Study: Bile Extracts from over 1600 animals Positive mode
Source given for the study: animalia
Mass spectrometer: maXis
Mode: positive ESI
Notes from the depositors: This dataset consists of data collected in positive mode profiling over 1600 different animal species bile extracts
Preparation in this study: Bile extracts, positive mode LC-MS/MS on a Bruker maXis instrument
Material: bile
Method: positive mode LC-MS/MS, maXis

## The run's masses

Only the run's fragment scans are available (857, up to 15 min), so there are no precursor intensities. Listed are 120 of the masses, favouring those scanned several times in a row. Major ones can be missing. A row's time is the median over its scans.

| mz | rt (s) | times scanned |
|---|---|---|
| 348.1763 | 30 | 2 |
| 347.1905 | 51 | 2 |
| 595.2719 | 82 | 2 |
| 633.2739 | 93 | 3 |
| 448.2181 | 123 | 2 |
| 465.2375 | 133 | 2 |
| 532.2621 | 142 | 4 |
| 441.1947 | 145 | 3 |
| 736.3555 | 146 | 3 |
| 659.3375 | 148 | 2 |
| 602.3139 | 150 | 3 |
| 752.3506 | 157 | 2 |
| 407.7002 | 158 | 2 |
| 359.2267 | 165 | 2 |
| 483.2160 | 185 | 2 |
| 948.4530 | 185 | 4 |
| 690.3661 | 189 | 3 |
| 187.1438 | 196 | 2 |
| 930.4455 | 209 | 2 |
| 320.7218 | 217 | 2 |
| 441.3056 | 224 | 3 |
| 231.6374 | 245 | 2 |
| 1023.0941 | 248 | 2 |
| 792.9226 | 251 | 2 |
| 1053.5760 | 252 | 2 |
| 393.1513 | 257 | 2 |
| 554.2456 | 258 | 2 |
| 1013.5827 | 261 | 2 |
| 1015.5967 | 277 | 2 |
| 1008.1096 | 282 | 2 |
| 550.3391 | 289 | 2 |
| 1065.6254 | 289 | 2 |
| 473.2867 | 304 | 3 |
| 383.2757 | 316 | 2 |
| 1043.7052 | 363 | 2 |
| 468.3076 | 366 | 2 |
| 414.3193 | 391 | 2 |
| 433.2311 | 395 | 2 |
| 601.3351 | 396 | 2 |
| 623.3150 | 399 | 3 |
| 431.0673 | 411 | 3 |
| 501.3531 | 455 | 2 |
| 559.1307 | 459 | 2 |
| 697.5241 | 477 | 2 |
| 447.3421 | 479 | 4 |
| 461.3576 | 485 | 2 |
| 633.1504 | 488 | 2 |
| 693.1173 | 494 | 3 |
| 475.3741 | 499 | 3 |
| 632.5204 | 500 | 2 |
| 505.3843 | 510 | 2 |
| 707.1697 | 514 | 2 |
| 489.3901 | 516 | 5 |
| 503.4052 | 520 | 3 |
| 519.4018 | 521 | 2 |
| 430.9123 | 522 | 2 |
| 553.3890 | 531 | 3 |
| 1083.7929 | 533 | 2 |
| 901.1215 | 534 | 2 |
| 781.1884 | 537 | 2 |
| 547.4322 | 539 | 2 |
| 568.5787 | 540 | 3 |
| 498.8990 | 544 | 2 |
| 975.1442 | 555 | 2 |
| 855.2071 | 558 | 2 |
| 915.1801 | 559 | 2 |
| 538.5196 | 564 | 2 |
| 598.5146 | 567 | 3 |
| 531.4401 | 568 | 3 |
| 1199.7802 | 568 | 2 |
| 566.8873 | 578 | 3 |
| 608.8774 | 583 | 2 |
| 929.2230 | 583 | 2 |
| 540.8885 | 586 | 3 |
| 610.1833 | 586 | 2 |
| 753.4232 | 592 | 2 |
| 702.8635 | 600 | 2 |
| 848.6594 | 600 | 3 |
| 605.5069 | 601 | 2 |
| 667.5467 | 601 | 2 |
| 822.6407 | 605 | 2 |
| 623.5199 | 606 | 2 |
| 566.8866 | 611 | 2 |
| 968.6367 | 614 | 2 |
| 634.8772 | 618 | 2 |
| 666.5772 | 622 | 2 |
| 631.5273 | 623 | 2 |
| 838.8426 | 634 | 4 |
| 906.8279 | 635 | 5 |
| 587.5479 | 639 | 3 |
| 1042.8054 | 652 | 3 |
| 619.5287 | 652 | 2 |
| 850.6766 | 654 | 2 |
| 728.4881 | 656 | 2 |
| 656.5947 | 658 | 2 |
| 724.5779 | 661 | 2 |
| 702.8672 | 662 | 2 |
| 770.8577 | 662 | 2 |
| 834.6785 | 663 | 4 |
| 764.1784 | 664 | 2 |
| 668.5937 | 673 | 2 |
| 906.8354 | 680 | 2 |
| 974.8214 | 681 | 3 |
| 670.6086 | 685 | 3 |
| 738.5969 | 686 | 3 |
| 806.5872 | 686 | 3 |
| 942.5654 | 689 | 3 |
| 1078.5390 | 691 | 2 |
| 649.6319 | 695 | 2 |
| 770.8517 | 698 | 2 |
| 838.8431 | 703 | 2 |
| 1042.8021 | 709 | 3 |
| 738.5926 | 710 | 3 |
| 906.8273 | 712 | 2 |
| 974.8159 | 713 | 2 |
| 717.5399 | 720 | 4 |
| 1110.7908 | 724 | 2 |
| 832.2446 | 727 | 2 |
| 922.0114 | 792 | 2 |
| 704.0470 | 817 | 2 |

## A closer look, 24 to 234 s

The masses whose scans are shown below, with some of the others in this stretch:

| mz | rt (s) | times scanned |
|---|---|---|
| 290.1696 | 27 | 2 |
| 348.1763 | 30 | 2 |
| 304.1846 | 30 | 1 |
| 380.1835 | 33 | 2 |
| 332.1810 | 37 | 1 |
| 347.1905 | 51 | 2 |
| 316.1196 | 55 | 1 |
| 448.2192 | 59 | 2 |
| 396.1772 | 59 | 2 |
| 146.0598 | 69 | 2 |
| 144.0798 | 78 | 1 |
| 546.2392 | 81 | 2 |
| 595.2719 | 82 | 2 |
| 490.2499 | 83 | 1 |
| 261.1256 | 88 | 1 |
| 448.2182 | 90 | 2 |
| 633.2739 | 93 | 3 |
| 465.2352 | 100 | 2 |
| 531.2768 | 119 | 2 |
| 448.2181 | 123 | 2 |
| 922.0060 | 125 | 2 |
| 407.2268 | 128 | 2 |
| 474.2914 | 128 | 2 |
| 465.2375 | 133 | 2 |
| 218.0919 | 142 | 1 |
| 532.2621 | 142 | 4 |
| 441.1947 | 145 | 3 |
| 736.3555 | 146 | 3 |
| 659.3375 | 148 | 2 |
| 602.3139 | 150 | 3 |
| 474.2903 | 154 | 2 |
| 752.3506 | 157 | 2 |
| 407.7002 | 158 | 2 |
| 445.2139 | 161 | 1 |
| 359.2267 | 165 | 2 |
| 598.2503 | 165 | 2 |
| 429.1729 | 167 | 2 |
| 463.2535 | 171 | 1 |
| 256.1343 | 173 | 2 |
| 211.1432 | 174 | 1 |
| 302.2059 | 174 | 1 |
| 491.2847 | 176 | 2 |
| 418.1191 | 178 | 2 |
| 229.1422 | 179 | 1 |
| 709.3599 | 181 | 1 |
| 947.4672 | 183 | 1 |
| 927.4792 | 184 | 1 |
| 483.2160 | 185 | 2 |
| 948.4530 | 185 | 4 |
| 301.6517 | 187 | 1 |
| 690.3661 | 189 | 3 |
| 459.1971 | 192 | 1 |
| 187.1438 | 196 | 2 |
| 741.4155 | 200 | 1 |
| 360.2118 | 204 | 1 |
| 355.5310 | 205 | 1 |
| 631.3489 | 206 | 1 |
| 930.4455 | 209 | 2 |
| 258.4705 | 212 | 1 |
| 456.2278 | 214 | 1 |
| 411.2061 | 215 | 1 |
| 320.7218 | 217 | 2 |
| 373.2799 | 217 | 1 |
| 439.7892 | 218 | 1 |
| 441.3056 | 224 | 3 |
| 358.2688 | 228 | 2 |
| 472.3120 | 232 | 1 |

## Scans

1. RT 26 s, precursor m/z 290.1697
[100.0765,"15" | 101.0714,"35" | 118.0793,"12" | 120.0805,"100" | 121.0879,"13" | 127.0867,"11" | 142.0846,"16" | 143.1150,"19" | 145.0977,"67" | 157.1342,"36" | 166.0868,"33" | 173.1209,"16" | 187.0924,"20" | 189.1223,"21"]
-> Small ions: 101.0714 C4H9N2O+. Candidate ion formulas, none certain: C12H24N3O5+, score 0.16.

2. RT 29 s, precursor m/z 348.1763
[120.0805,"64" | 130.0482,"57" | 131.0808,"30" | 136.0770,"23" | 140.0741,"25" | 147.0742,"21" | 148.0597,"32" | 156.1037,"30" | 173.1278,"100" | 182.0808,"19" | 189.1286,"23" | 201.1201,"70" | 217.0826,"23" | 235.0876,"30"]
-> Small ions: 147.0742 C5H11N2O3+.

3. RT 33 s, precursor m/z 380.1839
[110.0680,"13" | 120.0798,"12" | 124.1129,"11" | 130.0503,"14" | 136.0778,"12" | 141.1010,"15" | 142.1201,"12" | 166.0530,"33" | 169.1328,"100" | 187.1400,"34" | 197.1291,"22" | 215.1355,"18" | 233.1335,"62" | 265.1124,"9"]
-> Small ions: 124.1129 C8H14N+.

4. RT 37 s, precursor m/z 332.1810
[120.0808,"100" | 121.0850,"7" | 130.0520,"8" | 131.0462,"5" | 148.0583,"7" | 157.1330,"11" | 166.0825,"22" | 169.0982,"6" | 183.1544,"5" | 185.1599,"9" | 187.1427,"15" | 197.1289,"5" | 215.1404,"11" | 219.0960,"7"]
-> Small ions: 120.0808 C8H10N+. Often a marker: 120.0808 (phenylalanine immonium); isomers are possible. Candidate ion formulas, none certain: C14H26N3O6+, score 0.11.

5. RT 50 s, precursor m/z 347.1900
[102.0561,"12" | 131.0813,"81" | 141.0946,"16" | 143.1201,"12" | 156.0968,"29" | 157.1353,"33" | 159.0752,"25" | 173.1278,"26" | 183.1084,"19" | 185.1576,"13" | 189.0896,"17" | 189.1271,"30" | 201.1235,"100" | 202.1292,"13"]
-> Ion formula probably C14H27N4O6+. This spectrum alone may not be enough to confirm it.
Peaks: 102.0561 = C4H8NO2+; 131.0813 = C5H11N2O2+; 159.0752 = C6H11N2O3+; 173.1278 = C8H17N2O2+; 183.1084 = C4H15N4O4+; 189.0896 = C12H13O2+; 201.1235 = C9H17N2O3+

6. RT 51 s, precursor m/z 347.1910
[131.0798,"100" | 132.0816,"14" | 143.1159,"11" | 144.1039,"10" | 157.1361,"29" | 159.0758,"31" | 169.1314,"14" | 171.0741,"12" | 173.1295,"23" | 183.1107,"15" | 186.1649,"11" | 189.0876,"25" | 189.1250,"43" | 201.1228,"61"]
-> Small ions: 131.0798 C5H11N2O2+.

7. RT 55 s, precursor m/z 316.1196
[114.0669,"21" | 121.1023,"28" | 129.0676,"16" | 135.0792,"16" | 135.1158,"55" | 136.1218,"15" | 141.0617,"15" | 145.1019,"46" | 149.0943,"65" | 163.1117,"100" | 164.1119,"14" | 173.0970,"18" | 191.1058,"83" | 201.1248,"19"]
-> Likely formula C14H21NO5S ([M+H]+, ion C14H22NO5S+).
Peaks: 121.1023 = C9H13+; 135.0792 = C9H11O+; 135.1158 = C10H15+; 145.1019 = C11H13+; 149.0943 = C10H13O+; 163.1117 = C11H15O+; 191.1058 = C12H15O2+

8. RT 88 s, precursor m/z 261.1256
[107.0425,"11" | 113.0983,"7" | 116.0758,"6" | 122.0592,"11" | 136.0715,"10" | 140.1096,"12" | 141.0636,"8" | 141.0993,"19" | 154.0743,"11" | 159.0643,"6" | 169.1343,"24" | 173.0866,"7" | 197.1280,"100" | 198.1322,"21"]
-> Candidate ion formulas, none certain: C11H21N2O3S+, score 0.19. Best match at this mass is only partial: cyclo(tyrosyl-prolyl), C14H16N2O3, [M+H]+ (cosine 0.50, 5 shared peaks).

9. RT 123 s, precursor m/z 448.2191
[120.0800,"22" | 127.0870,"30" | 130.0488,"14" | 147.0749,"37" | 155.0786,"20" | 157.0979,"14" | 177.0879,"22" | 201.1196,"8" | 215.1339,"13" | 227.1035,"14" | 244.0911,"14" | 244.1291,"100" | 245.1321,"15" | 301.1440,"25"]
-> Likely formula C21H29N5O6 ([M+H]+, ion C21H30N5O6+).
Peaks: 120.0800 = C8H10N+; 127.0870 = C6H11N2O+; 130.0488 = C5H8NO3+; 147.0749 = C5H11N2O3+; 157.0979 = C7H13N2O2+; 177.0879 = C6H13N2O4+; 244.0911 = C9H14N3O5+; 244.1291 = C10H18N3O4+
Chance of each structure for C21H29N5O6 [M+H]+: 0.14 NC(=O)CCC(NC(=O)C1CCCN1C(=O)CNC(=O)C(N)Cc1ccccc1)C(=O)O (in silico); 0.04 NCC(=O)NC(Cc1ccccc1)C(=O)N1CCCC1C(=O)NC(CCC(N)=O)C(=O)O (in silico); 0.82 something else

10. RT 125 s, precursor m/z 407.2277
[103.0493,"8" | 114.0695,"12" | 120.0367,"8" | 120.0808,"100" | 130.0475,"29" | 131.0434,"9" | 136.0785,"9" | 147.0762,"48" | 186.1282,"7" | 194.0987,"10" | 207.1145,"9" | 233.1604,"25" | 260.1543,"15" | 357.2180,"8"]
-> Ion formula probably C20H31N4O5+.
Peaks: 103.0493 = C3H7N2O2+; 120.0808 = C8H10N+; 131.0434 = C4H7N2O3+; 147.0762 = C5H11N2O3+; 186.1282 = C13H16N+; 233.1604 = C9H21N4O3+
Chance of each structure for C20H30N4O5 [M+H]+: 0.34 Phe-Leu-Gln, CC(C)CC(NC(=O)C(N)Cc1ccccc1)C(=O)NC(CCC(N)=O)C(=O)O; 0.06 Leu-Phe-Gln, CC(C)CC(N)C(=O)NC(Cc1ccccc1)C(=O)NC(CCC(N)=O)C(=O)O; 0.03 Phe-Ile-Gln, CCC(C)C(NC(=O)C(N)Cc1ccccc1)C(=O)NC(CCC(N)=O)C(=O)O; 0.57 something else

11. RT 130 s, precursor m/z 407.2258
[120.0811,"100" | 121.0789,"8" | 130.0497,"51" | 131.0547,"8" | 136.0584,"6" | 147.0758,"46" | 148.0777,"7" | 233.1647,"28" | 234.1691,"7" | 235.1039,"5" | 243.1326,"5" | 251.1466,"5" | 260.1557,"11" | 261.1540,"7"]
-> [M+H]+ of C20H30N4O5; a weak lead is Phe-Leu-Gln, CC(C)CC(NC(=O)C(N)Cc1ccccc1)C(=O)NC(CCC(N)=O)C(=O)O or something close to it. Class: Polypeptides.
Peaks: 120.0811 = C8H10N+; 130.0497 = C5H8NO3+; 147.0758 = C5H11N2O3+; 233.1647 = C14H21N2O+; 235.1039 = C7H15N4O5+; 243.1326 = C11H19N2O4+; 261.1540 = C10H21N4O4+
Chance of each structure for C20H30N4O5 [M+H]+: 0.41 Phe-Leu-Gln, CC(C)CC(NC(=O)C(N)Cc1ccccc1)C(=O)NC(CCC(N)=O)C(=O)O; 0.08 Phe-Ile-Gln, CCC(C)C(NC(=O)C(N)Cc1ccccc1)C(=O)NC(CCC(N)=O)C(=O)O; 0.51 something else

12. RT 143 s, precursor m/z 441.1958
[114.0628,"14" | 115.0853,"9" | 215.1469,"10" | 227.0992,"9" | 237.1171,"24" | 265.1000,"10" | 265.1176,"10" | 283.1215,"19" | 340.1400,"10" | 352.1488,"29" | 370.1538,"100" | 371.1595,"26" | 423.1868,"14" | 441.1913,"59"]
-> Mass differences fit H2O to 423.1868. Small ions: 115.0853 C5H11N2O+.

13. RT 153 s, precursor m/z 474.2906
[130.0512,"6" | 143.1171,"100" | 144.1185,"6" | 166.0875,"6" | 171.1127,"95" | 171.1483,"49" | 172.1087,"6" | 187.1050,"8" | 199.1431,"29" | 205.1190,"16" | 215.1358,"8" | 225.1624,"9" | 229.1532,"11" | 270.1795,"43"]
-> Likely formula C21H39N5O7 ([M+H]+, ion C21H40N5O7+).
Peaks: 130.0512 = C5H8NO3+; 143.1171 = C7H15N2O+; 166.0875 = C9H12NO2+; 171.1127 = C8H15N2O2+; 171.1483 = C9H19N2O+; 199.1431 = C10H19N2O2+; 205.1190 = C8H17N2O4+; 225.1624 = C17H21+; 229.1532 = C11H21N2O3+; 270.1795 = C13H24N3O3+

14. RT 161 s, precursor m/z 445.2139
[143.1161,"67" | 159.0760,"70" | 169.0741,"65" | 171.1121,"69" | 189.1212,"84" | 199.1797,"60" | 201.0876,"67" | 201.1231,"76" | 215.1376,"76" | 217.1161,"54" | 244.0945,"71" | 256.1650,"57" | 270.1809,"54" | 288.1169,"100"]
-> Candidate ion formulas, none certain: C24H33N2O4S+, score 0.13.

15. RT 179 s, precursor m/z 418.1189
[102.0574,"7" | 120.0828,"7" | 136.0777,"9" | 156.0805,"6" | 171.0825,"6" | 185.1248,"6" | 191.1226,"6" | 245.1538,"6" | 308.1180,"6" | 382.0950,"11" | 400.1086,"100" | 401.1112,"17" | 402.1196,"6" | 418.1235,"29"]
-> Mass differences fit H2O to 400.1086, 2 H2O to 382.0950.

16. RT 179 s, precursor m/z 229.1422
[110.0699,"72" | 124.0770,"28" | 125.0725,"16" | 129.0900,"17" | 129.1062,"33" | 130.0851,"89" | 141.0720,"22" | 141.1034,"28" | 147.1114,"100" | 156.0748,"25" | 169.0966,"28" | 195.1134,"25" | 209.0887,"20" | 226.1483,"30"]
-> Unknown.

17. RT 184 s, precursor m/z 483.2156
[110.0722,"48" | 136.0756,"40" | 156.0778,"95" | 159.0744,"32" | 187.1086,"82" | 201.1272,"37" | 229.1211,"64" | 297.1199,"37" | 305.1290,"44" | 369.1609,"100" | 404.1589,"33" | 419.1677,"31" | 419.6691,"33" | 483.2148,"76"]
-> Unknown.

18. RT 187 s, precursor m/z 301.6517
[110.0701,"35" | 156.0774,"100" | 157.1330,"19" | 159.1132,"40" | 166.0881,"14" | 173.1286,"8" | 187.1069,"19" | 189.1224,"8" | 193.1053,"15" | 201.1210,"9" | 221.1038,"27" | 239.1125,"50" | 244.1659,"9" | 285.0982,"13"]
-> No confident match or formula.

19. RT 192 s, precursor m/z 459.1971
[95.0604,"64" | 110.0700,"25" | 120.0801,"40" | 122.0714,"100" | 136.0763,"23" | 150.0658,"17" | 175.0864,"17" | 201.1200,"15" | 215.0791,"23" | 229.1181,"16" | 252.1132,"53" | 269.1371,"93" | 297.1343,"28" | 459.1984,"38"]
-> Candidate ion formulas, none certain: C21H27N6O6+, score 0.74. If right, neutral C21H26N6O6, [M+H]+. If C21H27N6O6+: fragment formulas: 252.1132 C15H14N3O+, 175.0864 C10H11N2O+, 150.0658 C7H8N3O+, 136.0763 C8H10NO+, 122.0714 C6H8N3+, 120.0801 C8H10N+, 110.0700 C5H8N3+, 95.0604 C5H7N2+.

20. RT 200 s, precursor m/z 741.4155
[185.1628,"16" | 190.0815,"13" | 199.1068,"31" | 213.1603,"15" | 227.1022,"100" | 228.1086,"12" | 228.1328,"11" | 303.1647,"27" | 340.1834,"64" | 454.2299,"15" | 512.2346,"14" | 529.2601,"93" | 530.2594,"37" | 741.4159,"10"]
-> Likely formula C33H56N8O11 ([M+H]+, ion C33H57N8O11+). Class: Polypeptides.
Peaks: 199.1068 = C9H15N2O3+; 213.1603 = C11H21N2O2+; 228.1328 = C10H18N3O3+; 741.4159 = C33H57N8O11+ precursor

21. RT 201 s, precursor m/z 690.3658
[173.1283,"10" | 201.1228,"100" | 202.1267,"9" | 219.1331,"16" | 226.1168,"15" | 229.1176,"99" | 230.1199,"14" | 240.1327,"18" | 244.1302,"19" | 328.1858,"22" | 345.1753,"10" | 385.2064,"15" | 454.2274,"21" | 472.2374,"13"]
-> Ion formula probably C28H61KNO15+. Another ion of the same compound would help confirm this.
Peaks: 229.1176 = C10H22KO3+; 240.1327 = C11H23KNO2+; 328.1858 = C15H31KNO4+; 345.1753 = C13H29O10+; 385.2064 = C16H33O10+

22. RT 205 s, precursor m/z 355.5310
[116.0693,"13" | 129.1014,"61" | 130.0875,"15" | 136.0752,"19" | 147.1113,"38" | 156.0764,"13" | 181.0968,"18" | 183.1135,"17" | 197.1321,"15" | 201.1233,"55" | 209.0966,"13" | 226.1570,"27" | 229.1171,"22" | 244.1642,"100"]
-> Small ions: 130.0875 C6H12NO2+, 116.0693 C5H10NO2+.

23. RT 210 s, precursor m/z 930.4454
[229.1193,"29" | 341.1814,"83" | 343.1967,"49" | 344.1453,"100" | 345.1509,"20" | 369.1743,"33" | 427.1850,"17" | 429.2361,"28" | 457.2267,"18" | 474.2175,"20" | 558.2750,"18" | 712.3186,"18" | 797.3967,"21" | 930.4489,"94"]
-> Unassigned.

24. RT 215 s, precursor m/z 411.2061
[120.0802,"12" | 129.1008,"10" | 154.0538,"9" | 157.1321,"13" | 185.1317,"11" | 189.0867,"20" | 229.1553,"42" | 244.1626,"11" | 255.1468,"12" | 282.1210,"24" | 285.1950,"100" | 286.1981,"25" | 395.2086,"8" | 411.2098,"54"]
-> No annotation.

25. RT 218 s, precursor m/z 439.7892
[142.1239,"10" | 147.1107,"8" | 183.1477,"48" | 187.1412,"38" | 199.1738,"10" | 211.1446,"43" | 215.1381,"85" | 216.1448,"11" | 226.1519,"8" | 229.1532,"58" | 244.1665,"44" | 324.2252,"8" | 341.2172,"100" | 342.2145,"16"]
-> Small ions: 147.1107 C6H15N2O2+, 142.1239 C8H16NO+.

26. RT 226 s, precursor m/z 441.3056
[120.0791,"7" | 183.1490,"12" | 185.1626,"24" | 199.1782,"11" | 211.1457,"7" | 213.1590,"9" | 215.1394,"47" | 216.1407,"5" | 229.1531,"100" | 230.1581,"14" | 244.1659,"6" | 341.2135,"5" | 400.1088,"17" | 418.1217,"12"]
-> Likely formula C22H40N4O5 ([M+H]+, ion C22H41N4O5+).
Peaks: 120.0791 = C8H10N+; 183.1490 = C10H19N2O+; 185.1626 = C10H21N2O+; 199.1782 = C11H23N2O+; 213.1590 = C11H21N2O2+; 215.1394 = C10H19N2O3+; 229.1531 = C11H21N2O3+; 244.1659 = C11H22N3O3+; 341.2135 = C16H29N4O4+

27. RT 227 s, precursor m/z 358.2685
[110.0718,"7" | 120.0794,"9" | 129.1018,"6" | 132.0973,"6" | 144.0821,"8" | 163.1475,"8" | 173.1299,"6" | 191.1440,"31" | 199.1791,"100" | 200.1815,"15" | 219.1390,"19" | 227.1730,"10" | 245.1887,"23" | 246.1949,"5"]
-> Likely formula C18H35N3O4 ([M+H]+, ion C18H36N3O4+). A better scan would help confirm this.
Peaks: 110.0718 = C5H8N3+; 120.0794 = C8H10N+; 129.1018 = C6H13N2O+; 144.0821 = C10H10N+; 163.1475 = C12H19+; 191.1440 = C13H19O+; 199.1791 = C11H23N2O+; 227.1730 = C12H23N2O2+; 245.1887 = C17H25O+
Chance of each structure for C18H35N3O4 [M+H]+: 0.19 Leu-leu-leu, CC(C)CC(N)C(=O)NC(CC(C)C)C(=O)NC(CC(C)C)C(=O)O; 0.11 Ile-Ile-Ile, CCC(C)C(N)C(=O)NC(C(=O)NC(C(=O)O)C(C)CC)C(C)CC; 0.04 Leu-Ile-Ile, CCC(C)C(NC(=O)C(NC(=O)C(N)CC(C)C)C(C)CC)C(=O)O; 0.04 Leu-Leu-Ile, CCC(C)C(NC(=O)C(CC(C)C)NC(=O)C(N)CC(C)C)C(=O)O; 0.62 something else

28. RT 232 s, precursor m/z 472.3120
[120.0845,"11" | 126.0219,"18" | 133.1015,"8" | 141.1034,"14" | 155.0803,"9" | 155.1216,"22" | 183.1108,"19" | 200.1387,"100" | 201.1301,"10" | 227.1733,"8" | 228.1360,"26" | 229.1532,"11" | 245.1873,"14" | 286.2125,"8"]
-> Small ions: 141.1034 C7H13N2O+.

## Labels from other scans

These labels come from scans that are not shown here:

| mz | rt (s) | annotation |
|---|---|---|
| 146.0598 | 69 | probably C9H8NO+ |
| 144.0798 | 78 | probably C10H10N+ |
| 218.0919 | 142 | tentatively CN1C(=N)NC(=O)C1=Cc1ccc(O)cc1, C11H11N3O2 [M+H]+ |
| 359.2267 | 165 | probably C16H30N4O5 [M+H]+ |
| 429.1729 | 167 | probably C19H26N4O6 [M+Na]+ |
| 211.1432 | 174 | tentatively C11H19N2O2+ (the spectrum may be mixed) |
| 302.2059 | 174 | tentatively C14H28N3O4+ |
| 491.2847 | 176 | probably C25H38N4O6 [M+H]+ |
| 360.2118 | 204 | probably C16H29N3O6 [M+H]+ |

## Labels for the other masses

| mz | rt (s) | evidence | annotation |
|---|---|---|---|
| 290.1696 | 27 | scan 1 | unknown |
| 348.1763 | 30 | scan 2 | unknown |
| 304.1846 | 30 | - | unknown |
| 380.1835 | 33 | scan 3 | unknown |
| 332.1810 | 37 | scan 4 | unknown |
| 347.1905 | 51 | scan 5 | tentatively C14H27N4O6+ |
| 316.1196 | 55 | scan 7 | probably C14H21NO5S [M+H]+ |
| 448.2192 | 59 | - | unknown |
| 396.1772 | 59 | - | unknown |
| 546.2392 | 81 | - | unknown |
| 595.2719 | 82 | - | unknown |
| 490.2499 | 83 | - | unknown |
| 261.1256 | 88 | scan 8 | unknown |
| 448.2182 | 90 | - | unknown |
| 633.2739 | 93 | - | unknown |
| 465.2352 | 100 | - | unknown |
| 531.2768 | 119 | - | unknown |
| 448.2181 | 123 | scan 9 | probably C21H29N5O6 [M+H]+ |
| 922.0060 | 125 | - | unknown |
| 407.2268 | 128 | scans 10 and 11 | tentatively Phe-Leu-Gln or an isomer, C20H30N4O5 [M+H]+ |
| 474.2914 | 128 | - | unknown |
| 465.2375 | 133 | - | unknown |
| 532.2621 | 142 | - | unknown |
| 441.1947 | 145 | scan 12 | unknown |
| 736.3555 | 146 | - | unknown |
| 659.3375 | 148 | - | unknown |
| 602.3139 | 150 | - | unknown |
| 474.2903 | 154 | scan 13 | probably C21H39N5O7 [M+H]+ |
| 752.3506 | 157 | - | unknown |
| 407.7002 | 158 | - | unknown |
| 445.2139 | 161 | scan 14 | unknown |
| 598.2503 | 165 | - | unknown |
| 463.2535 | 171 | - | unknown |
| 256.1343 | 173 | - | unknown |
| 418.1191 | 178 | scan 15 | unknown |
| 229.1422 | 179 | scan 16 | unknown |
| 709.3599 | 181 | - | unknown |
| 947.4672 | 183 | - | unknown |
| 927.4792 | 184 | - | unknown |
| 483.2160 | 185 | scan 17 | unknown |
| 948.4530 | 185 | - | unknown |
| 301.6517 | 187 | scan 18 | unknown |
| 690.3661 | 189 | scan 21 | tentatively C28H61KNO15+ |
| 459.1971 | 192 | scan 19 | unknown |
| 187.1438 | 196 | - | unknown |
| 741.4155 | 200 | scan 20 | probably C33H56N8O11 [M+H]+ |
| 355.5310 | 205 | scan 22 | unknown |
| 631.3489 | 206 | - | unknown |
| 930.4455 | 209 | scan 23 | unknown |
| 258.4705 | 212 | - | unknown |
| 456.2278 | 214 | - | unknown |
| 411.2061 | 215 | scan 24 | unknown |
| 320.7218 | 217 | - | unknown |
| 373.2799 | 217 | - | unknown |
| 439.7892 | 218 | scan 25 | unknown |
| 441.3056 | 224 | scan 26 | probably C22H40N4O5 [M+H]+ |
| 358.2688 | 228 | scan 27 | probably C18H35N3O4 [M+H]+ |
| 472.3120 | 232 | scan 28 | unknown |